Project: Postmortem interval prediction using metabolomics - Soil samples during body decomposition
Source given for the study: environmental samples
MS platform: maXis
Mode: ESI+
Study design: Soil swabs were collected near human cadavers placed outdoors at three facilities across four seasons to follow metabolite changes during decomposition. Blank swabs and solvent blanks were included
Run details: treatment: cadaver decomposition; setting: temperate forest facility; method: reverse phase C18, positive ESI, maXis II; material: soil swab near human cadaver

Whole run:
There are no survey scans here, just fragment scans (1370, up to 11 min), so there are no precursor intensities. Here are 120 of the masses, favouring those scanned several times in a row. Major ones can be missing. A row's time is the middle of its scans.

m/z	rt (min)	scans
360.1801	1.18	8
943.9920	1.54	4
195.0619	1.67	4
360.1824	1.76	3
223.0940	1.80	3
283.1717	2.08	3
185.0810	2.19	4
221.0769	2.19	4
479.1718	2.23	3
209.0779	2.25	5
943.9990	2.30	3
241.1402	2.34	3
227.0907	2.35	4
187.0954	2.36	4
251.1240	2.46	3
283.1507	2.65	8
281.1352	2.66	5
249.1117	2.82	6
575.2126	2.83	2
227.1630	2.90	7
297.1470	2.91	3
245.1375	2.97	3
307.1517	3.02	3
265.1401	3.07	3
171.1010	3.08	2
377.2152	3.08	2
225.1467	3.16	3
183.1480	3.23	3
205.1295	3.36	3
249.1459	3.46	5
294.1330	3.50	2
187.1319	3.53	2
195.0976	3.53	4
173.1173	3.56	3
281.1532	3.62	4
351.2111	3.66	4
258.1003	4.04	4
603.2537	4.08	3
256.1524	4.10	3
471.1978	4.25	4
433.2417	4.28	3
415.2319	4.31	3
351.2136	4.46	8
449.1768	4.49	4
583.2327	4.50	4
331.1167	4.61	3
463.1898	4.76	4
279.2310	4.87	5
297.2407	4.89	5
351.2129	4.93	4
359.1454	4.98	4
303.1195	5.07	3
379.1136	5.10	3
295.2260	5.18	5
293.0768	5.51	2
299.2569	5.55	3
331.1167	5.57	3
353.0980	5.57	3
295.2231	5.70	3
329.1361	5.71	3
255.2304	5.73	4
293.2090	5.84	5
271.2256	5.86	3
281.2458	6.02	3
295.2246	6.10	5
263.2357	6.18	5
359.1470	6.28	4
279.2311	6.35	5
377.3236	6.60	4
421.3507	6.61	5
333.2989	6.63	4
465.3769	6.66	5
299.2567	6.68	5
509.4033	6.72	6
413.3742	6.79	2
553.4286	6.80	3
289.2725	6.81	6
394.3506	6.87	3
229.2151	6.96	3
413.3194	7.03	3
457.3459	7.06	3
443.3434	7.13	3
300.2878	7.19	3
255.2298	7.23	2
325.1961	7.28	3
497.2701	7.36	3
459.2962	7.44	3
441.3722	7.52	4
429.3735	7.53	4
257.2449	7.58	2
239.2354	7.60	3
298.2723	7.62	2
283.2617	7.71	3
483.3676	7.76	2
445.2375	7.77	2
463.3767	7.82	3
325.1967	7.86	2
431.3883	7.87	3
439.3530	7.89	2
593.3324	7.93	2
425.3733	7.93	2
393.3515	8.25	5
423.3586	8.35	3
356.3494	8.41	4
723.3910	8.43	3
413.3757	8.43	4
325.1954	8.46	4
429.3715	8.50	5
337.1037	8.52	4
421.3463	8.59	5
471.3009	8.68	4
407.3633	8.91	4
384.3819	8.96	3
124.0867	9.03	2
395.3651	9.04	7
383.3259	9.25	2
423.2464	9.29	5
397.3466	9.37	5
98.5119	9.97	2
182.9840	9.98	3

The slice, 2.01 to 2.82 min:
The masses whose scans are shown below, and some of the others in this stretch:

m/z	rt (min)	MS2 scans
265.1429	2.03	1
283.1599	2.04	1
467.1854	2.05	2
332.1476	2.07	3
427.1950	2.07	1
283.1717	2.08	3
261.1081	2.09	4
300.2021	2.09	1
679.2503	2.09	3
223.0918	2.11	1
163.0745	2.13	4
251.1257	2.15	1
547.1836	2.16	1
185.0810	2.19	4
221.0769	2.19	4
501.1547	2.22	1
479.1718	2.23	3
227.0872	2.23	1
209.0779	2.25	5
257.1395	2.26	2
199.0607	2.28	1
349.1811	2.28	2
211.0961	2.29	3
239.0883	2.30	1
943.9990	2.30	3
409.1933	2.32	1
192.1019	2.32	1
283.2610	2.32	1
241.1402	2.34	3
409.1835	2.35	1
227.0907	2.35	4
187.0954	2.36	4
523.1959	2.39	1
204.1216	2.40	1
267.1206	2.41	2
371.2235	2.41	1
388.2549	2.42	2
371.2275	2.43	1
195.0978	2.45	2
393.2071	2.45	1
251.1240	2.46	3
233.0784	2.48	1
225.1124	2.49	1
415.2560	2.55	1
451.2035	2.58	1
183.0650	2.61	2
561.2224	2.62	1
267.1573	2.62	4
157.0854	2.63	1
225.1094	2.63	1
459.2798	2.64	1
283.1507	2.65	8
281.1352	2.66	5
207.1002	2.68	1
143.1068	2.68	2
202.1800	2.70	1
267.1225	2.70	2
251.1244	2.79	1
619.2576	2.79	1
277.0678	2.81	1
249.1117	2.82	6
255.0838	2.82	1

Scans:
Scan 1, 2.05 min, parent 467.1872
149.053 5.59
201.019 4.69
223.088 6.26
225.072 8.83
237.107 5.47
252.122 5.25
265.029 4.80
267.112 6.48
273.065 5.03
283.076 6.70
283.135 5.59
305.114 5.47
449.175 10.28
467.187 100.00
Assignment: Neutral losses: H2O to 449.175.

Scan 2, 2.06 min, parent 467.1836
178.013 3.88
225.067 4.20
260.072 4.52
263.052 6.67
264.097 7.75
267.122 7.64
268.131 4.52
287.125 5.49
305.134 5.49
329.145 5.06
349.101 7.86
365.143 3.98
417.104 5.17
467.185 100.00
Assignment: Neutral losses: C6H10O5 to 305.134, C6H12O6 to 287.125.

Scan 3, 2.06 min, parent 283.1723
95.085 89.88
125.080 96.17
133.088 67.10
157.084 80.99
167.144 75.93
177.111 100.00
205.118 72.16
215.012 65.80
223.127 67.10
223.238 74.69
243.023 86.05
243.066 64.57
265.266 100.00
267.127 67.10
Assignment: Ion formula probably C12H27O7+. This scan alone may not settle the call. Much of the strong signal is not assigned to this ion.

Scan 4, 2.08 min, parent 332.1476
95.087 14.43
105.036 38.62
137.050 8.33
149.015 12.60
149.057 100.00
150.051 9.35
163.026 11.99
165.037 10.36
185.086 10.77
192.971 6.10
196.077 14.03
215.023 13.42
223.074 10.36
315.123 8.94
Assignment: Ion formula probably C18H22NO5+. This scan alone may not settle the call. Much of the strong signal is not assigned to this ion.

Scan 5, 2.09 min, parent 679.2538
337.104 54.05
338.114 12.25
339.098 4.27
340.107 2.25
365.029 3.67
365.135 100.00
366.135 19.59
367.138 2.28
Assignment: Formula candidates: C28H43N2O17+ 0.09.

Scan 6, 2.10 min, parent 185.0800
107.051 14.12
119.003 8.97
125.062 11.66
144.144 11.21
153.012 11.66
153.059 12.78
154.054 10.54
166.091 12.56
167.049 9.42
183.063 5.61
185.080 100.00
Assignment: Ion formula C9H13O4+; adduct and structure open. This scan alone may not settle the call.

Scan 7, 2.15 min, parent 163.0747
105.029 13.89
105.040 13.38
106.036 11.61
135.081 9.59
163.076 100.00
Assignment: Ion formula probably C10H11O2+.

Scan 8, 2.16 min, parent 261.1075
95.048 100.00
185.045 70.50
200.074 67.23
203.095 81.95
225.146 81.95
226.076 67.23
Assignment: Ion formula C13H18NaO4+; adduct and structure open. Another ion of the same compound would help confirm this.

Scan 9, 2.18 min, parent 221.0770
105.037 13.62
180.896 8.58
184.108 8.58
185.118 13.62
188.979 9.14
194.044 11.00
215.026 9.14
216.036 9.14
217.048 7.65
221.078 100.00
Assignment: Ion formula probably C10H14NaO4+. Another ion of the same compound would help confirm this.

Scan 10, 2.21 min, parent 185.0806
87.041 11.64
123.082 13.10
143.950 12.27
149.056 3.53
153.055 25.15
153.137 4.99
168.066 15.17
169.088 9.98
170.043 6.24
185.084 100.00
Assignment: Neutral losses: CH4O to 153.055. Low-mass fragments fit 123.082 C8H11O+.

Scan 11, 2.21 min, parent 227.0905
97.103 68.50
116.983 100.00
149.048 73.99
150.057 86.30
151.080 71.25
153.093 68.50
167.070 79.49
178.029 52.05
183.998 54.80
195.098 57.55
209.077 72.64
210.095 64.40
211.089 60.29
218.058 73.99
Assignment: Neutral losses: C2H4O2 to 167.070. Low-mass fragments fit 97.103 C7H13+.

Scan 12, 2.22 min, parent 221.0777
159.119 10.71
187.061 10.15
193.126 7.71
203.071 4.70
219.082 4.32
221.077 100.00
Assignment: Ion formula C10H14NaO4+; adduct and structure open. Another ion of the same compound would help confirm this.

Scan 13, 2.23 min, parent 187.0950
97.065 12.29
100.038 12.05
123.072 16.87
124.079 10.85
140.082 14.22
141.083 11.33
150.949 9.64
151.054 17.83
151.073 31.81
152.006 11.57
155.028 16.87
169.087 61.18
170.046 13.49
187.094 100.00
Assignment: Ion formula C9H15O4+; adduct and structure open. This scan alone may not settle the call.

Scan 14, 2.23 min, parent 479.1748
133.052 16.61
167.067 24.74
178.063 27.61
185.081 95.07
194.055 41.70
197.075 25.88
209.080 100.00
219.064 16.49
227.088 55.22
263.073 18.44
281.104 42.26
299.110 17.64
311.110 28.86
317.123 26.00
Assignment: [M+H]+ of C20H30O13; probably Kelampayoside A, COc1cc(OC2OC(COC3OCC(O)(CO)C3O)C(O)C(O)C2O)cc(OC)c1OC or a near isomer. Class: Organooxygen compounds.
Ranked candidates for C20H30O13 [M+H]+:
Kelampayoside A, COc1cc(OC2OC(COC3OCC(O)(CO)C3O)C(O)C(O)C2O)cc(OC)c1OC (23%)
COc1cc(OC2OC(COC3OCC(O)C(O)C3O)C(O)C(O)C2O)cc(OC)c1OC (3%)
none of these (74%)
Peak formulas, by exact mass:
185.081: C9H13O4+
209.080: C11H13O4+
219.064: C12H11O4+
227.088: C18H11+
263.073: C17H11O3+
281.104: C14H17O6+
299.110: C14H19O7+
311.110: C15H19O7+
317.123: C14H21O8+

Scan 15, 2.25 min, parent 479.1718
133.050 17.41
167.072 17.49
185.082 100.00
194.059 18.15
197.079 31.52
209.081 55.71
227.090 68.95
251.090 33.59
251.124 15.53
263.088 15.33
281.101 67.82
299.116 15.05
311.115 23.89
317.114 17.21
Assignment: [M+H]+ of C20H30O13; probably Kelampayoside A, COc1cc(OC2OC(COC3OCC(O)(CO)C3O)C(O)C(O)C2O)cc(OC)c1OC or a near isomer.
Ranked candidates for C20H30O13 [M+H]+:
Kelampayoside A, COc1cc(OC2OC(COC3OCC(O)(CO)C3O)C(O)C(O)C2O)cc(OC)c1OC (23%)
COc1cc(OC2OC(COC3OCC(O)C(O)C3O)C(O)C(O)C2O)cc(OC)c1OC (3%)
none of these (74%)
Peak formulas, by exact mass:
133.050: C5H9O4+
167.072: C9H11O3+
185.082: C9H13O4+
197.079: C10H13O4+
209.081: C11H13O4+
227.090: C11H15O5+
251.090: C13H15O5+
281.101: C14H17O6+
311.115: C15H19O7+

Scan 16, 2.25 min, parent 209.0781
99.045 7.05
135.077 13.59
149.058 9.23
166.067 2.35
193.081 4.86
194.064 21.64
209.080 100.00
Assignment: Ion formula probably C11H13O4+. This scan alone may not settle the call.

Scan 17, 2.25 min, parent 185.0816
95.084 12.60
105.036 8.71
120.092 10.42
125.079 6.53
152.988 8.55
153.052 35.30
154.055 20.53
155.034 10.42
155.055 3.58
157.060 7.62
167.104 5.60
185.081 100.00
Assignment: Ion formula C9H13O4+; adduct and structure open. This scan alone may not settle the call.

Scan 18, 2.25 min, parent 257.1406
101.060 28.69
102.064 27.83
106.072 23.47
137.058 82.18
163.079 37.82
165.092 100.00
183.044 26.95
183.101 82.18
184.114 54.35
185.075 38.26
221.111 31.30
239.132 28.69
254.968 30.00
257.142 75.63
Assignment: Neutral losses: H2O to 239.132. Low-mass fragments fit 102.064 C3H8N3O+.

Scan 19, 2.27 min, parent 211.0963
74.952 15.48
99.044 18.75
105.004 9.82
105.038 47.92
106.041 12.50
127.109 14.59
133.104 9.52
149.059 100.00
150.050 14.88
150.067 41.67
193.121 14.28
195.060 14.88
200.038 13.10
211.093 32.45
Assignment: [M+H]+ of C11H14O4, probably 2-(2-Hydroxyethoxy)ethyl benzoate, O=C(OCCOCCO)c1ccccc1. This scan alone may not settle the call.
Ranked candidates for C11H14O4 [M+H]+:
2-(2-Hydroxyethoxy)ethyl benzoate, O=C(OCCOCCO)c1ccccc1 (76%)
none of these (24%)
Peak formulas, by exact mass:
99.044: C5H7O2+
149.059: C9H9O2+ (*CCOC(=O)c1ccccc1)

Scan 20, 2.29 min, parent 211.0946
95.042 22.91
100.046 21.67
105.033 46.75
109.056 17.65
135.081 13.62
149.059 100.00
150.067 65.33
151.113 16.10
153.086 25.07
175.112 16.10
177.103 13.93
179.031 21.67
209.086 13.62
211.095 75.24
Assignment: [M+H]+ of C11H14O4, probably 2-(2-Hydroxyethoxy)ethyl benzoate, O=C(OCCOCCO)c1ccccc1. This scan alone may not settle the call.
Ranked candidates for C11H14O4 [M+H]+:
2-(2-Hydroxyethoxy)ethyl benzoate, O=C(OCCOCCO)c1ccccc1 (77%)
none of these (23%)
Peak formulas, by exact mass:
105.033: C7H5O+ benzoyl
135.081: C9H11O+
149.059: C9H9O2+ (*CCOC(=O)c1ccccc1)
211.095: C11H15O4+ (precursor)

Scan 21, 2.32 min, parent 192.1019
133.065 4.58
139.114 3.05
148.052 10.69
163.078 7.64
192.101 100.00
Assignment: Ion formula C11H14NO2+; adduct and structure open.
Peak formulas, by exact mass:
133.065: C9H9O+
192.101: C11H14NO2+ (precursor)

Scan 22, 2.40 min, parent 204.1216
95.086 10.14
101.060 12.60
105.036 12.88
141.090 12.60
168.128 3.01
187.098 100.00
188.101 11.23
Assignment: Ion formula probably C9H18NO4+.
Peak formulas, by exact mass:
95.086: C7H11+
101.060: C5H9O2+
141.090: C8H13O2+
187.098: C9H15O4+

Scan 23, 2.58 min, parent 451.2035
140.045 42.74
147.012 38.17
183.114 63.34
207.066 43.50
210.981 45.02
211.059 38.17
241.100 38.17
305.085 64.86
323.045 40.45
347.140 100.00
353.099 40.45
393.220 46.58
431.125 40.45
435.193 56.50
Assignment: Formula candidates: C26H31N2O3S+ 0.12.

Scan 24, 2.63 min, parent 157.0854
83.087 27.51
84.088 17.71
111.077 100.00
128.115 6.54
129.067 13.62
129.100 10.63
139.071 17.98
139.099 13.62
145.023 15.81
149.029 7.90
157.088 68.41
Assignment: Ion formula C8H13O3+; adduct and structure open. This scan alone may not settle the call.

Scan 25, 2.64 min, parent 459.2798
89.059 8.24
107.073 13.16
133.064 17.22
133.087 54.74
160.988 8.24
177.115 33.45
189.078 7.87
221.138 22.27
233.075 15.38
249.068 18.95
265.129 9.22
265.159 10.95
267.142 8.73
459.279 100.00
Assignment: [M+H]+ of C20H42O11, probably decaethylene glycol, OCCOCCOCCOCCOCCOCCOCCOCCOCCOCCO.

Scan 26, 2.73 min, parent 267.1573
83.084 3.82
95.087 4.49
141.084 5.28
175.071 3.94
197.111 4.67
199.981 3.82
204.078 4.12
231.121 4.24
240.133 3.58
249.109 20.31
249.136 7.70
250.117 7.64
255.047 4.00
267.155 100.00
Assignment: Ion formula probably C13H24NaO4+. This scan alone may not settle the call.

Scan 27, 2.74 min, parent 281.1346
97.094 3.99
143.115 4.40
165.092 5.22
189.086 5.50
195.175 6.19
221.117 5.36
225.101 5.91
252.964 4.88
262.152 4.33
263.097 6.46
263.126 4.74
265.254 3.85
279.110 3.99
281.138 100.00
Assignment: Ion formula probably C15H21O5+. This scan alone may not settle the call.

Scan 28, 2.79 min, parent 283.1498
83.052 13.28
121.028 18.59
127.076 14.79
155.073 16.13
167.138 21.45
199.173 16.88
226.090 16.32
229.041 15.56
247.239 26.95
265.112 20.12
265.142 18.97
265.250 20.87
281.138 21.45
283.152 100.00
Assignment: Ion formula probably C13H24NaO5+. This spectrum alone may not be enough to confirm it.

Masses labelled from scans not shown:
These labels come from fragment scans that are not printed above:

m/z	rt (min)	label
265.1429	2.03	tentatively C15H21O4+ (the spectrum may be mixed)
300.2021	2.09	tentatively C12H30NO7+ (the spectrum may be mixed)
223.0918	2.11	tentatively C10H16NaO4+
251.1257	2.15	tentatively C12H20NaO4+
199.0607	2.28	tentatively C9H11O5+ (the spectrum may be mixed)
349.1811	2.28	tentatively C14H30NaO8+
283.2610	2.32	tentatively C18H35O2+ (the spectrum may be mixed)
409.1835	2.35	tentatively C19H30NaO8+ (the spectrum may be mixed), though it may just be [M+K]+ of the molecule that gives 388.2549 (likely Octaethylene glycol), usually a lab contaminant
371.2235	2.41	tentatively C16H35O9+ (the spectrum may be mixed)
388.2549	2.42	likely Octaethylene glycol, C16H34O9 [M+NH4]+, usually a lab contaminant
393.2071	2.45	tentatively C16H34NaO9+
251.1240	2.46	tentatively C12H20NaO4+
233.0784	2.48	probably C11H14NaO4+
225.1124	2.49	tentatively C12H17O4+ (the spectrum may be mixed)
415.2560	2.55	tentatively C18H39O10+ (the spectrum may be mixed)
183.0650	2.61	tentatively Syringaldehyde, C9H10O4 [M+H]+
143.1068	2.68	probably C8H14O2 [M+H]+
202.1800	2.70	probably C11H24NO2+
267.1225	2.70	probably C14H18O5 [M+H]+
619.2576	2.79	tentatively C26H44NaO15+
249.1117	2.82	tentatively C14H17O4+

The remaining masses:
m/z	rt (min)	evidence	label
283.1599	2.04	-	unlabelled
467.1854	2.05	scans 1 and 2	unlabelled
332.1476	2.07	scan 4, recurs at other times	tentatively C18H22NO5+ (the spectrum may be mixed) (perhaps background, or a peak's tail)
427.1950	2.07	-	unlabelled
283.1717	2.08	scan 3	tentatively C12H27O7+ (the spectrum may be mixed)
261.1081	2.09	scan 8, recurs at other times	probably C13H18NaO4+ (perhaps background, or a peak's tail)
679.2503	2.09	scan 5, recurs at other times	unlabelled (perhaps background, or a peak's tail)
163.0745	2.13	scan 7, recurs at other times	tentatively C10H11O2+ (perhaps background, or a peak's tail)
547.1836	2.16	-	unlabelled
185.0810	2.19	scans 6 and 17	probably C9H13O4+
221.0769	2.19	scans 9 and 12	tentatively C10H14NaO4+
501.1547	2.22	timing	probably [M+Na]+ of the molecule that gives 479.1718 (likely Kelampayoside A or an isomer)
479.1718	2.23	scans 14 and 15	likely Kelampayoside A or an isomer, C20H30O13 [M+H]+
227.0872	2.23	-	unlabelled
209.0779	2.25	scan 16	tentatively C11H13O4+
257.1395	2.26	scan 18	unlabelled
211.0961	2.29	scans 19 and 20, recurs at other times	likely 2-(2-Hydroxyethoxy)ethyl benzoate, C11H14O4 [M+H]+, usually a lab contaminant (perhaps background, or a peak's tail)
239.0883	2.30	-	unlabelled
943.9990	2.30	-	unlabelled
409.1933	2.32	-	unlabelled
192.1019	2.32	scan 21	C11H14NO2+
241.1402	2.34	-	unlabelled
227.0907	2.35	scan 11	unlabelled
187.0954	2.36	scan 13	probably C9H15O4+
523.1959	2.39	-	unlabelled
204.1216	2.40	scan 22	tentatively C9H18NO4+
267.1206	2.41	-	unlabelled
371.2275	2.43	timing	probably [M+H]+ of the molecule that gives 388.2549 (likely Octaethylene glycol), usually a lab contaminant
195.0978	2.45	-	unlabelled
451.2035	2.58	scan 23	unlabelled
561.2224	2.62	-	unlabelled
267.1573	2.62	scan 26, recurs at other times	tentatively C13H24NaO4+ (perhaps background, or a peak's tail)
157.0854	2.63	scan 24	probably C8H13O3+
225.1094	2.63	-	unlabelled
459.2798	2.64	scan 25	likely decaethylene glycol, C20H42O11 [M+H]+, usually a lab contaminant
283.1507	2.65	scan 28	tentatively C13H24NaO5+
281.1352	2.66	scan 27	tentatively C15H21O5+
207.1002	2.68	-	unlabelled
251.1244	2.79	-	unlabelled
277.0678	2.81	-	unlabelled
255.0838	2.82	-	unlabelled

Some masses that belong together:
- At 2.23 min, 2 masses probably come from one molecule, likely Kelampayoside A or an isomer (C20H30O13): 479.1718 [M+H]+ and 501.1547 [M+Na]+.
- At 2.42 min, 2 masses probably come from one molecule, likely Octaethylene glycol (C16H34O9), usually a lab contaminant: 388.2549 [M+NH4]+ and 371.2275 [M+H]+.